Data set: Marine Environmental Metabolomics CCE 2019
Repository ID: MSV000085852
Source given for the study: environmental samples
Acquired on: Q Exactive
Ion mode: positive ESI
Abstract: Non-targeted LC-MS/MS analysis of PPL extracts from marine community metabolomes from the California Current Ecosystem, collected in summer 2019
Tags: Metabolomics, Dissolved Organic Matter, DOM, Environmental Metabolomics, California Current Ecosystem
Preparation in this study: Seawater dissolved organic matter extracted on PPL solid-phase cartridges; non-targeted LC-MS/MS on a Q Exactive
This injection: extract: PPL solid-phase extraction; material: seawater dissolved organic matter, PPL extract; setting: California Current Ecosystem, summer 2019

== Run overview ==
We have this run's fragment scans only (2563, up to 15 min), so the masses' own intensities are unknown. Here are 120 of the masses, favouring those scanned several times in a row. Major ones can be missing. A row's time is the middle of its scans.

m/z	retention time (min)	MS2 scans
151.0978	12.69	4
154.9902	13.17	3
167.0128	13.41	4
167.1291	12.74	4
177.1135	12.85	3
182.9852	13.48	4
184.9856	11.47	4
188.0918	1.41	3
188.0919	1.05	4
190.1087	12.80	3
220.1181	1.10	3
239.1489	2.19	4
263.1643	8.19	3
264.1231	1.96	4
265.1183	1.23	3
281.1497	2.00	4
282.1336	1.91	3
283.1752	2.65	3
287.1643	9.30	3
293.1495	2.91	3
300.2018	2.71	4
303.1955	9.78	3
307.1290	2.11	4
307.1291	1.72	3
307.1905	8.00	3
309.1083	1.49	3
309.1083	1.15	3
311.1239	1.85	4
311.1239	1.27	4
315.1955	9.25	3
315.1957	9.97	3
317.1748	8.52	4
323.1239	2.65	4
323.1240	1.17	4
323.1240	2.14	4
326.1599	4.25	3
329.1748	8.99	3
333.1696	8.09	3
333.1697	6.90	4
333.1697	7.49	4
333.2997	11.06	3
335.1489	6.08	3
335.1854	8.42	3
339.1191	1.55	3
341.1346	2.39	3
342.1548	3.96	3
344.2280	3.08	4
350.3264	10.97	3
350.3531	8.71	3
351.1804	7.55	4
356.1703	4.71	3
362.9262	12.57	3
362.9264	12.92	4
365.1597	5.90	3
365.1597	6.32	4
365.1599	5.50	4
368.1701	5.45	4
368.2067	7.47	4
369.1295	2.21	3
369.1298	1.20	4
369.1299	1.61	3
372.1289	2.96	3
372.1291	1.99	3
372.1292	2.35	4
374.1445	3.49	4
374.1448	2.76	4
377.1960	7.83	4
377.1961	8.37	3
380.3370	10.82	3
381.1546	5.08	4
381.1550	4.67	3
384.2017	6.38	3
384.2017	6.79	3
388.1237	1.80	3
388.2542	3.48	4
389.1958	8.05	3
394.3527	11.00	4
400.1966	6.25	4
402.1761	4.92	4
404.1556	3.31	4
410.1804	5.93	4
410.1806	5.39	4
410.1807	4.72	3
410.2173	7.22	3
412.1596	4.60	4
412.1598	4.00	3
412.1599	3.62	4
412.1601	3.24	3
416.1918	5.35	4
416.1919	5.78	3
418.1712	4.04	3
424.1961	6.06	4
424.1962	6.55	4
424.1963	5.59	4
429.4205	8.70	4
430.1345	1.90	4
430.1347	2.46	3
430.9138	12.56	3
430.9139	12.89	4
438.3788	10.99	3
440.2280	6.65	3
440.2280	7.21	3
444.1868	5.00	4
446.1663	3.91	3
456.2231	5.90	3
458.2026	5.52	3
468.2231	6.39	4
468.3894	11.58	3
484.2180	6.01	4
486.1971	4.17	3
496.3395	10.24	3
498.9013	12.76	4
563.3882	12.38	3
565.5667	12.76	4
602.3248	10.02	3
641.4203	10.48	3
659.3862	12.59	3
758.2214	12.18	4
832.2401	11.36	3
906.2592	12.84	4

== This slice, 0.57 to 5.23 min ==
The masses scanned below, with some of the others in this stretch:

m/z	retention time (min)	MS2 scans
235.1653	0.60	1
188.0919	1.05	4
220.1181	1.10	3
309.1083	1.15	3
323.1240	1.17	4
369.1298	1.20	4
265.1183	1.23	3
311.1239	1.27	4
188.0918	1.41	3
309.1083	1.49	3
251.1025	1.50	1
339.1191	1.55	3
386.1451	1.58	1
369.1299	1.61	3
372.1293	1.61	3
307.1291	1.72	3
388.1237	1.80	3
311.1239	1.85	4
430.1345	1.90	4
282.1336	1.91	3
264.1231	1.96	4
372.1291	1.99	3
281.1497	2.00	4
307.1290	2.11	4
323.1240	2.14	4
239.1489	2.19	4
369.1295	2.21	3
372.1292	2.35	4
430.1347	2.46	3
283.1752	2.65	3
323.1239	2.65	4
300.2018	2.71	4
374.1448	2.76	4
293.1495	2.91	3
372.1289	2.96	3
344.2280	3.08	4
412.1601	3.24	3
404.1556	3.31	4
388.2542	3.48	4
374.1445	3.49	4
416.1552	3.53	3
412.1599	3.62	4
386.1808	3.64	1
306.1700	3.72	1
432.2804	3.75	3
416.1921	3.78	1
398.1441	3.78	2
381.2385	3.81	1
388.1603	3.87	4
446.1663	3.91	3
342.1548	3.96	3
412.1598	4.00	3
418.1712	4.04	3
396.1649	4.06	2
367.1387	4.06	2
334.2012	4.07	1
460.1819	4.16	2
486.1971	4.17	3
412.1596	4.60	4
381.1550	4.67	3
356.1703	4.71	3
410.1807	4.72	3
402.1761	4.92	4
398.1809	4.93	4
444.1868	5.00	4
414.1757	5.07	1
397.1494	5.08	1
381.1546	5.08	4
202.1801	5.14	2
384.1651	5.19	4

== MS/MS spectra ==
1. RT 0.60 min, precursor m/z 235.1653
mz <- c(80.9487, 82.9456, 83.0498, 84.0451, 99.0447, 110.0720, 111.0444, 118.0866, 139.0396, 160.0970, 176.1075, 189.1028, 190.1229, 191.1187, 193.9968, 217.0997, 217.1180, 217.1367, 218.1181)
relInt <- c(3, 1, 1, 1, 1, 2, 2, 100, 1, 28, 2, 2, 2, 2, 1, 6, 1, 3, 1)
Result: The ion is C10H23N2O4+. Estimated probability 0.92.
Peak formulas, by exact mass:
  118.0866: C5H12NO2+
  160.0970: C7H14NO3+ (loss of C3H9NO)

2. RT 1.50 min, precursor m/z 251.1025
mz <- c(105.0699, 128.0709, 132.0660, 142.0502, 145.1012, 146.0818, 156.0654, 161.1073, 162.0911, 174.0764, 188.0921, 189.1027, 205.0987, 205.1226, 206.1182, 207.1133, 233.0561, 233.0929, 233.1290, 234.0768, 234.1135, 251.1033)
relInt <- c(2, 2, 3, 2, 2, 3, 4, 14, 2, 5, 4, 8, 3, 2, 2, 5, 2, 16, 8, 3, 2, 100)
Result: The ion is C12H15N2O4+. Estimated probability 0.99.
Peak formulas, by exact mass:
  105.0699: C8H9+
  128.0709: C6H10NO2+
  132.0660: C5H10NO3+
  142.0502: C6H8NO3+
  146.0818: C6H12NO3+
  156.0654: C7H10NO3+ (loss of C5H5NO)
  161.1073: C10H13N2+ (loss of C2H2O4)
  162.0911: C10H12NO+ (loss of C2H3NO3)
  174.0764: C7H12NO4+ (loss of C5H3N)
  189.1027: C11H13N2O+ (loss of CH2O3)
  205.0987: C11H13N2O2+ (loss of CH2O2)
  207.1133: C11H15N2O2+ (loss of CO2)
  233.0929: C12H13N2O3+ (loss of H2O)
  234.0768: C12H12NO4+ (loss of NH3)
  251.1033: C12H15N2O4+ precursor

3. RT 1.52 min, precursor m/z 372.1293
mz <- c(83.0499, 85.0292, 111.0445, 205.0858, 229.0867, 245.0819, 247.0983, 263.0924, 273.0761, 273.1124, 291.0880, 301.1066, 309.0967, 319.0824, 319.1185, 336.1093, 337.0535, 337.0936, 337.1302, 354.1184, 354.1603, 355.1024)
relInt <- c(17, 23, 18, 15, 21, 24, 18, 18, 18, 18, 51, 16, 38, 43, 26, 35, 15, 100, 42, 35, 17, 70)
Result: The ion is C16H22NO9+. Estimated probability 1.00.
Peak formulas, by exact mass:
  83.0499: C5H7O+
  85.0292: C4H5O2+
  111.0445: C6H7O2+
  205.0858: C12H13O3+
  229.0867: C14H13O3+
  245.0819: C14H13O4+
  247.0983: C14H15O4+
  263.0924: C14H15O5+
  273.0761: C15H13O5+
  291.0880: C15H15O6+
  319.0824: C16H15O7+ (loss of 2 H2O + NH3)
  336.1093: C16H18NO7+ (loss of 2 H2O)
  337.0936: C16H17O8+ (loss of H2O + NH3)
  354.1184: C16H20NO8+ (loss of H2O)
  355.1024: C16H19O9+ (loss of NH3)

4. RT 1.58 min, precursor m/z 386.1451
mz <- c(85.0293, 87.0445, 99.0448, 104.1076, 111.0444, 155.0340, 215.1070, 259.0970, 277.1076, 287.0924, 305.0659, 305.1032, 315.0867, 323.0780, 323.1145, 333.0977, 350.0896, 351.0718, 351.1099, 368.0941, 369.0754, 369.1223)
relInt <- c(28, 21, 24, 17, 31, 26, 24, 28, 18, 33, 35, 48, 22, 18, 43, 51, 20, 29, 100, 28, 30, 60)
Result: Ion C17H24NO9+, likely [M+NH4]+ of C17H20O9; structure open. Estimated probability 0.93.
Peak formulas, by exact mass:
  85.0293: C4H5O2+
  87.0445: C4H7O2+
  99.0448: C5H7O2+
  111.0444: C6H7O2+
  155.0340: C7H7O4+
  215.1070: C14H15O2+
  259.0970: C15H15O4+
  277.1076: C15H17O5+
  287.0924: C16H15O5+
  305.0659: C15H13O7+
  305.1032: C16H17O6+
  315.0867: C17H15O6+
  323.0780: C15H15O8+
  323.1145: C16H19O7+ (loss of CH5NO2)
  333.0977: C17H17O7+ (loss of 2 H2O + NH3)
  351.1099: C17H19O8+ (loss of H2O + NH3)

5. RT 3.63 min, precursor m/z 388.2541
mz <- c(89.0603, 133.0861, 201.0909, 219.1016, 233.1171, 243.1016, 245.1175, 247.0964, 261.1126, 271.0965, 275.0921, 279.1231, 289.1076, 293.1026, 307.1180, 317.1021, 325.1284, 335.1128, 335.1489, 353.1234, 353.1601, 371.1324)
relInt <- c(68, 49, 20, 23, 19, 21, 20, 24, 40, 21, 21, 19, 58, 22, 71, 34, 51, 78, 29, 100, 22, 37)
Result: The ion is C16H38NO9+. Some main peaks are unassigned, so the spectrum may be mixed.

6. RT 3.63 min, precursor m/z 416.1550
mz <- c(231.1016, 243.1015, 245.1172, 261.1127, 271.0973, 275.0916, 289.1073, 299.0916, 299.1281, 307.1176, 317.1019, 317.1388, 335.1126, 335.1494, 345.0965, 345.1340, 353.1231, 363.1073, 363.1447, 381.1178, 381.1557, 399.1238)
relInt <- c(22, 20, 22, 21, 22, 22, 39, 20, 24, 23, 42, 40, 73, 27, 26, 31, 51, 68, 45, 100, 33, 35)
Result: Ion C18H26NO10+, likely [M+NH4]+ of C18H22O10; structure open.

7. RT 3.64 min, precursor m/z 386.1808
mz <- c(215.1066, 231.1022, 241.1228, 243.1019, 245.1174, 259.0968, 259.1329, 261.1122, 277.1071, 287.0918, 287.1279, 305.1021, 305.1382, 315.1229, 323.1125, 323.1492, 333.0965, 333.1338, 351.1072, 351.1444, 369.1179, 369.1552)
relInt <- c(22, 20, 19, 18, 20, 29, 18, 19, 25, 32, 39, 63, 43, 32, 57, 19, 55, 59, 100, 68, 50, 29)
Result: Ion C18H28NO8+, likely [M+NH4]+ of C18H24O8; structure open. Estimated probability 0.99.
Peak formulas, by exact mass:
  241.1228: C16H17O2+
  243.1019: C15H15O3+
  245.1174: C15H17O3+
  259.0968: C15H15O4+
  259.1329: C16H19O3+
  261.1122: C15H17O4+
  277.1071: C15H17O5+
  287.0918: C16H15O5+
  287.1279: C17H19O4+
  305.1021: C16H17O6+
  315.1229: C18H19O5+
  323.1492: C17H23O6+ (loss of CH5NO2)
  333.1338: C18H21O6+ (loss of 2 H2O + NH3)
  351.1444: C18H23O7+ (loss of H2O + NH3)
  369.1552: C18H25O8+ (loss of NH3)

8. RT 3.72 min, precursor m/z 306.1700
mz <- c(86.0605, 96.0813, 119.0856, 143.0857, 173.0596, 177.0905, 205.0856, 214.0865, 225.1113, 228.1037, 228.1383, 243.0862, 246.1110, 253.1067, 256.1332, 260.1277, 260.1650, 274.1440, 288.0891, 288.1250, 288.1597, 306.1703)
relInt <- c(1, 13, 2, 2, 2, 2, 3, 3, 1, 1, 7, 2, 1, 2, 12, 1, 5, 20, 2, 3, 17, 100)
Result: Ion C17H24NO4+, likely [M+H]+ of C17H23NO4; structure open. Estimated probability 0.88.
Peak formulas, by exact mass:
  86.0605: C4H8NO+
  96.0813: C6H10N+
  119.0856: C9H11+
  143.0857: C11H11+
  173.0596: C11H9O2+
  228.1037: C14H14NO2+
  228.1383: C15H18NO+ (loss of C2H6O3)
  256.1332: C16H18NO2+
  260.1650: C16H22NO2+ (loss of CH2O2)
  274.1440: C16H20NO3+ (loss of CH4O)
  288.1597: C17H22NO3+ (loss of H2O)
  306.1703: C17H24NO4+ precursor

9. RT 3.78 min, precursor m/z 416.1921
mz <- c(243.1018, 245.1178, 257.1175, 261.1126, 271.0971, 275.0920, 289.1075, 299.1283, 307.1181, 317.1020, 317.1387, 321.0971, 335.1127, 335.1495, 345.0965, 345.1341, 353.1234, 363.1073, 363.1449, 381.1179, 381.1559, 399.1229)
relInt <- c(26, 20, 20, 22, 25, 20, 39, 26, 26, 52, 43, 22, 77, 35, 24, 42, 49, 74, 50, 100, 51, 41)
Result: Ion C19H30NO9+, likely [M+NH4]+ of C19H26O9; structure open. Estimated probability 0.96.
Peak formulas, by exact mass:
  257.1175: C16H17O3+
  271.0971: C16H15O4+
  289.1075: C16H17O5+
  299.1283: C18H19O4+
  307.1181: C16H19O6+
  317.1387: C18H21O5+
  321.0971: C16H17O7+
  335.1127: C17H19O7+
  335.1495: C18H23O6+
  345.1341: C19H21O6+
  353.1234: C17H21O8+
  363.1449: C19H23O7+ (loss of 2 H2O + NH3)
  381.1559: C19H25O8+ (loss of H2O + NH3)

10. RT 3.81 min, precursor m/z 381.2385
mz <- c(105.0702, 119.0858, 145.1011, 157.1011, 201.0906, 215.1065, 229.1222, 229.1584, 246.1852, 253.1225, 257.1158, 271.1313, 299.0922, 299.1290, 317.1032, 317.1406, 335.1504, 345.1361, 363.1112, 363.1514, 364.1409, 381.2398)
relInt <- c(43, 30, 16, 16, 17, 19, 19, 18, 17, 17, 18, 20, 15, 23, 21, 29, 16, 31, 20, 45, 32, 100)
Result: Ion formula probably C20H33N2O5+. This ion alone may not settle the call.

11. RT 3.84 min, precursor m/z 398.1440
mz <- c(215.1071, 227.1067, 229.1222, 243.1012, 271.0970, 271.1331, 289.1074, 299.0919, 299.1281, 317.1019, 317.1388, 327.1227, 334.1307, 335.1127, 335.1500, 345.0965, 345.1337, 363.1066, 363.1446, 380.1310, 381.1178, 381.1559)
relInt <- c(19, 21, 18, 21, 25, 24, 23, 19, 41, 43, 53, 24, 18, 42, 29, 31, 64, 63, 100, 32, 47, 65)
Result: The ion is C18H24NO9+.

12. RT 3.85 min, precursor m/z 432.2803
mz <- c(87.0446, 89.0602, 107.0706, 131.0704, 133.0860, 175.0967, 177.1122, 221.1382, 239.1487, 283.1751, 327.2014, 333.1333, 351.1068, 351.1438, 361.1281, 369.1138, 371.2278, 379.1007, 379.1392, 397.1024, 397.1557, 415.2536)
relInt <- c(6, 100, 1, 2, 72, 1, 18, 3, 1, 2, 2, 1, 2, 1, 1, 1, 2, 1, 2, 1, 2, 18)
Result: [M+NH4]+ of C18H38O10, probably Nonaethylene glycol, OCCOCCOCCOCCOCCOCCOCCOCCOCCO. Estimated probability 0.88. Class: Organooxygen compounds.
Peak formulas, by exact mass:
  87.0446: C4H7O2+
  89.0602: C4H9O2+
  133.0860: C6H13O3+
  177.1122: C8H17O4+
Chance of each structure for C18H38O10 [M+NH4]+:
  Nonaethylene glycol, OCCOCCOCCOCCOCCOCCOCCOCCOCCO 0.88
  not listed 0.12

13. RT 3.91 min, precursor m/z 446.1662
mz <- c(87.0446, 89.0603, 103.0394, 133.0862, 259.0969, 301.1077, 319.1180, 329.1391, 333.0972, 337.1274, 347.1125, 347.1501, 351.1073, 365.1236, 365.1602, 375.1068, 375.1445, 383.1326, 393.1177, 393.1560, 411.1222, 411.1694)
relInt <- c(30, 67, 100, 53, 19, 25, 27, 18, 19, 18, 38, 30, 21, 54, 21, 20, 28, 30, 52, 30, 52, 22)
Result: Ion C19H28NO11+, likely [M+NH4]+ of C19H24O11; structure open. Estimated probability 0.90.
Peak formulas, by exact mass:
  87.0446: C4H7O2+
  89.0603: C4H9O2+
  103.0394: C4H7O3+
  133.0862: C6H13O3+
  301.1077: C17H17O5+
  319.1180: C17H19O6+
  333.0972: C17H17O7+
  365.1236: C18H21O8+

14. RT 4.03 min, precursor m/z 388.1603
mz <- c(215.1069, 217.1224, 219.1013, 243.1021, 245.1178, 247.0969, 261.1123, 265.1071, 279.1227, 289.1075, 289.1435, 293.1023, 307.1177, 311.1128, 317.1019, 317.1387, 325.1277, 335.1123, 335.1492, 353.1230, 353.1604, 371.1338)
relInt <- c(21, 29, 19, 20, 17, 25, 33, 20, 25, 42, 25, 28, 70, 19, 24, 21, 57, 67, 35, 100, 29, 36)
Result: Ion C17H26NO9+, likely [M+NH4]+ of C17H22O9; structure open. Estimated probability 0.98. Class: Prenol lipids.
Peak formulas, by exact mass:
  215.1069: C14H15O2+
  217.1224: C14H17O2+
  243.1021: C15H15O3+
  245.1178: C15H17O3+
  247.0969: C14H15O4+
  261.1123: C15H17O4+
  265.1071: C14H17O5+
  279.1227: C15H19O5+
  289.1075: C16H17O5+
  293.1023: C15H17O6+
  307.1177: C16H19O6+
  311.1128: C15H19O7+ (loss of C2H7NO2)
  371.1338: C17H23O9+ (loss of NH3)

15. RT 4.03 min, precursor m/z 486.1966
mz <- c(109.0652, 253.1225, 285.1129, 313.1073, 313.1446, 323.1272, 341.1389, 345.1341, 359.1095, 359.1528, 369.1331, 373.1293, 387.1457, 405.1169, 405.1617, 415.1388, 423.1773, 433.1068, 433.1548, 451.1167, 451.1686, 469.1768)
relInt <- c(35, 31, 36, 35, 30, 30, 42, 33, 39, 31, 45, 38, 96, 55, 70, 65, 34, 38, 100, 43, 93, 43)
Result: Ion C22H32NO11+, likely [M+NH4]+ of C22H28O11; structure open.

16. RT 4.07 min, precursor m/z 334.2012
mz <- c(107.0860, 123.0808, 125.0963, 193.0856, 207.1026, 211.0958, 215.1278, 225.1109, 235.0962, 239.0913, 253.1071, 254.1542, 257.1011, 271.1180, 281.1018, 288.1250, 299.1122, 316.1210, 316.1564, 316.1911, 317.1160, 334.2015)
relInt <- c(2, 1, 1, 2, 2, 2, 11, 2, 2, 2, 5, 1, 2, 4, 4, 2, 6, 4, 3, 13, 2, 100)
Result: Ion C19H28NO4+, likely [M+H]+ of C19H27NO4; structure open.

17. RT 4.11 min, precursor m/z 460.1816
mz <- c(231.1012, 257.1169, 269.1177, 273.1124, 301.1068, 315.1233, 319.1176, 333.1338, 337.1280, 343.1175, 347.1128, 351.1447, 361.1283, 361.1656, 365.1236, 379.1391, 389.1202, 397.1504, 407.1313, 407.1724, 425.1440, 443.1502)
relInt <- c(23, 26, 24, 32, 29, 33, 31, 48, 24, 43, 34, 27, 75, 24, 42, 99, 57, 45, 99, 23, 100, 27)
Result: Ion C20H30NO11+, likely [M+NH4]+ of C20H26O11; structure open.

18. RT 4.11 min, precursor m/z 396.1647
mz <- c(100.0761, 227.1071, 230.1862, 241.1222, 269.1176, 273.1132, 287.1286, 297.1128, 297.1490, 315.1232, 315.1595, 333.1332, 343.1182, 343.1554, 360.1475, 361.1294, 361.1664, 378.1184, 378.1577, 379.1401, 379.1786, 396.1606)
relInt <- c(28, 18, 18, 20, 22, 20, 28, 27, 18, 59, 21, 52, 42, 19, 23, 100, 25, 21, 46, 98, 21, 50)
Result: Losses from the precursor: NH3 to 379.1401, H2O + NH3 to 361.1294. Candidate ion formulas, none certain: C19H26NO8+, score 0.73. Assuming C19H26NO8+: assigned product ions: 379.1401 C19H23O8+, 361.1294 C19H21O7+, 343.1182 C19H19O6+, 315.1232 C18H19O5+, 297.1128 C18H17O4+, 287.1286 C17H19O4+, 273.1132 C16H17O4+, 269.1176 C17H17O3+, 241.1222 C16H17O2+, 227.1071 C15H15O2+. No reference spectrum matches.

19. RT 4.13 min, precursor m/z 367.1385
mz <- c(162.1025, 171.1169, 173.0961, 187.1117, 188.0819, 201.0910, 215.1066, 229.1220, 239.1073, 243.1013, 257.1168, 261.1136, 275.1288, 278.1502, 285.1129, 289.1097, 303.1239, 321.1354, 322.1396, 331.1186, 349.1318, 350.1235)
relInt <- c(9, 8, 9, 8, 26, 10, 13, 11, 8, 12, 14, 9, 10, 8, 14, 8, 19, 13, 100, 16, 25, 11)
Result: Ion C18H23O8+, likely [M+H]+ of C18H22O8; structure open.

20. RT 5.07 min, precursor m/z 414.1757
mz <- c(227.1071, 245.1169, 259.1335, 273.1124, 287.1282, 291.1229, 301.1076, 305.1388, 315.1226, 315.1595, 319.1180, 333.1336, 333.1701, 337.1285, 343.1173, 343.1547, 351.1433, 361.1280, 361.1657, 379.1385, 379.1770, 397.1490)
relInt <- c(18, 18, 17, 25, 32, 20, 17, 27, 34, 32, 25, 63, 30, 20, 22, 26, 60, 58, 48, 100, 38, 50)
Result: Ion C19H28NO9+, likely [M+NH4]+ of C19H24O9; structure open.

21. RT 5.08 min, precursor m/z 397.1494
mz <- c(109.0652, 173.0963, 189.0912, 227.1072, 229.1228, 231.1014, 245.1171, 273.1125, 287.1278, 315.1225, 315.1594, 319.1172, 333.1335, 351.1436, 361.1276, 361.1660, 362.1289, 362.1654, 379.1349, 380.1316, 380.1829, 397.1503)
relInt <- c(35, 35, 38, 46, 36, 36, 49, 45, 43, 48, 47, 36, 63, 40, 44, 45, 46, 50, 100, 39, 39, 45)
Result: The ion is C19H25O9+. Estimated probability 0.94.
Peak formulas, by exact mass:
  109.0652: C7H9O+
  173.0963: C12H13O+
  189.0912: C12H13O2+
  227.1072: C15H15O2+
  229.1228: C15H17O2+
  273.1125: C16H17O4+
  287.1278: C17H19O4+
  333.1335: C18H21O6+ (loss of CH2O2 + H2O)
  397.1503: C19H25O9+ precursor
Chance of each structure for C19H24O9 [M+H]+:
  CC1=CC(=O)OC1C1(C)CC2OC(=O)C(O)C3(O)C4(C)OCC23C1C(O)C4O 0.07
  CC1=CC(=O)OC1C1(C)CC(O)C23COC4(C)C(OC(=O)C(O)C42O)C(O)C13 0.04
  not listed 0.89

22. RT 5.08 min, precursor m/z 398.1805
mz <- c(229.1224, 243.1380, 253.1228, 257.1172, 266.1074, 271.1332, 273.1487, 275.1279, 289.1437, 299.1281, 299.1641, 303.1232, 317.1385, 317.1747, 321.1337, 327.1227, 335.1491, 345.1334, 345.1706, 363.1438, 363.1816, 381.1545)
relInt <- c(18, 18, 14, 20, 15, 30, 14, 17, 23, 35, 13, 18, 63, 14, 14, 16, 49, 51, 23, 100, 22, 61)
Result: Ion C19H28NO8+, likely [M+NH4]+ of C19H24O8; structure open. Estimated probability 0.99.
Peak formulas, by exact mass:
  229.1224: C15H17O2+
  243.1380: C16H19O2+
  253.1228: C17H17O2+
  257.1172: C16H17O3+
  271.1332: C17H19O3+
  273.1487: C17H21O3+
  275.1279: C16H19O4+
  289.1437: C17H21O4+
  299.1281: C18H19O4+
  303.1232: C17H19O5+
  317.1385: C18H21O5+
  321.1337: C17H21O6+ (loss of C2H7NO2)
  335.1491: C18H23O6+ (loss of CH5NO2)
  345.1334: C19H21O6+ (loss of 2 H2O + NH3)
  381.1545: C19H25O8+ (loss of NH3)

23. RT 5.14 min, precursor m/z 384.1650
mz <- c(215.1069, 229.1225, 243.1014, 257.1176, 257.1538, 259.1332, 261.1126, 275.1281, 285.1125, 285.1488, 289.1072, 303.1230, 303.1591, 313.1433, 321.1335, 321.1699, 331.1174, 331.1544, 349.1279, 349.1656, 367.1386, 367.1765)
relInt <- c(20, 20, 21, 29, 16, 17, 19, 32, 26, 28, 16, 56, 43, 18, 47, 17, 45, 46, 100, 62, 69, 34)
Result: Ion C18H26NO8+, likely [M+NH4]+ of C18H22O8; structure open.

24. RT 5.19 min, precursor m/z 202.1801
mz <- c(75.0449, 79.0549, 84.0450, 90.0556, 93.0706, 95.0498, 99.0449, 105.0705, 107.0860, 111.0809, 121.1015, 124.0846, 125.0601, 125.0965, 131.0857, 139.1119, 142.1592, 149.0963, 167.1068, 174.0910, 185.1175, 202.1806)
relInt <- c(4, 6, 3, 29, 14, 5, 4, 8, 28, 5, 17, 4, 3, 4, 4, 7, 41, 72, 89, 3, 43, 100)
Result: Ion C11H24NO2+, likely [M+H]+ of C11H23NO2; structure open.

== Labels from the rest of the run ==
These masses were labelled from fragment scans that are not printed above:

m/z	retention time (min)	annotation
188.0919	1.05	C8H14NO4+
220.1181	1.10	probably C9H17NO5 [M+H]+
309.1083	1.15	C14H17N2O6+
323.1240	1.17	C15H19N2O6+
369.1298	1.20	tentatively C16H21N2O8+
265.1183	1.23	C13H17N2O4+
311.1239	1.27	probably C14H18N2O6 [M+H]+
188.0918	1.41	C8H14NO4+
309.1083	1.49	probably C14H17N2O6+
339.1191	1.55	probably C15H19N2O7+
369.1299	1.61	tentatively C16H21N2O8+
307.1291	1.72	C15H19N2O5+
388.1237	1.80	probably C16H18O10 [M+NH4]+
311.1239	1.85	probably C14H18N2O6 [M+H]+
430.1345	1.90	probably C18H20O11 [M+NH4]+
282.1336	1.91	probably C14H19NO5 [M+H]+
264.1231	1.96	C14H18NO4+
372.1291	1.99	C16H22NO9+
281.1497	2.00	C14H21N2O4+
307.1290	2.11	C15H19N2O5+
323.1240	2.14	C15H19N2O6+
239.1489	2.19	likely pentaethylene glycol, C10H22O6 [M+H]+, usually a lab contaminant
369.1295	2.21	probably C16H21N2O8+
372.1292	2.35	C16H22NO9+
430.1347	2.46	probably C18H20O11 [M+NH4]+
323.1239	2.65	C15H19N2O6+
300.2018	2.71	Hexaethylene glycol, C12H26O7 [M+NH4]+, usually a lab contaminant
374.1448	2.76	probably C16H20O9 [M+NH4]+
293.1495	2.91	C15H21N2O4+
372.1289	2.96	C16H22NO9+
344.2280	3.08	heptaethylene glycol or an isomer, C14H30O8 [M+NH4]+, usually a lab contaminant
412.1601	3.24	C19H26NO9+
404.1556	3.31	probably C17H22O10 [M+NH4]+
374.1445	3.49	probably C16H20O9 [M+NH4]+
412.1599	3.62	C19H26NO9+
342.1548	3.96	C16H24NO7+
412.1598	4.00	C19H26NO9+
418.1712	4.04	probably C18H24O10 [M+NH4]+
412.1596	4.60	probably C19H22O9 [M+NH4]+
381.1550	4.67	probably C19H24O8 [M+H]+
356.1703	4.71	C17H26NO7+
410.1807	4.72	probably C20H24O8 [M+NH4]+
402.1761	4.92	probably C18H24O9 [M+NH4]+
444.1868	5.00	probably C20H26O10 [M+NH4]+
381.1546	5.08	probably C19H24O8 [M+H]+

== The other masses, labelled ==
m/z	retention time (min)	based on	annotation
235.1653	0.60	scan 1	C10H23N2O4+
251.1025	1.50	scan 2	C12H15N2O4+
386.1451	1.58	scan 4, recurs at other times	probably C17H20O9 [M+NH4]+ (perhaps background, or a peak's tail)
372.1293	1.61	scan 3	C16H22NO9+
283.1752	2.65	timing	probably [M+H]+ of the molecule that gives 300.2018 (Hexaethylene glycol), usually a lab contaminant
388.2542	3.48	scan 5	probably C16H38NO9+ (the spectrum may be mixed), in a PEG-type series, so probably a contaminant
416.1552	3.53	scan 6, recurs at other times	probably C18H22O10 [M+NH4]+ (perhaps background, or a peak's tail)
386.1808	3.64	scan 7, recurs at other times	probably C18H24O8 [M+NH4]+ (perhaps background, or a peak's tail)
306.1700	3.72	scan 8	probably C17H23NO4 [M+H]+
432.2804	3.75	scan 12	likely Nonaethylene glycol, C18H38O10 [M+NH4]+, usually a lab contaminant
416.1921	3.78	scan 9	probably C19H26O9 [M+NH4]+
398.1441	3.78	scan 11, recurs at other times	probably C18H24NO9+ (perhaps background, or a peak's tail)
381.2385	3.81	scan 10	tentatively C20H33N2O5+
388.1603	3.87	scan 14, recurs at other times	probably C17H22O9 [M+NH4]+ (perhaps background, or a peak's tail)
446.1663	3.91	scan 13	probably C19H24O11 [M+NH4]+
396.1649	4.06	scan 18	no label
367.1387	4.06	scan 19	probably C18H22O8 [M+H]+
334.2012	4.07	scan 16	probably C19H27NO4 [M+H]+
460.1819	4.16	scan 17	probably C20H26O11 [M+NH4]+
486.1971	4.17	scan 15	probably C22H28O11 [M+NH4]+
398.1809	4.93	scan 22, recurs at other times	probably C19H24O8 [M+NH4]+ (perhaps background, or a peak's tail)
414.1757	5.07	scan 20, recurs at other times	probably C19H24O9 [M+NH4]+ (perhaps background, or a peak's tail)
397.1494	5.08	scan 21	C19H25O9+
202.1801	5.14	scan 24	probably C11H23NO2 [M+H]+
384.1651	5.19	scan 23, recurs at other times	probably C18H22O8 [M+NH4]+ (perhaps background, or a peak's tail)

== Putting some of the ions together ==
- At 2.71 min, 2 masses probably come from one molecule, Hexaethylene glycol (C12H26O7), usually a lab contaminant: 300.2018 [M+NH4]+ and 283.1752 [M+H]+.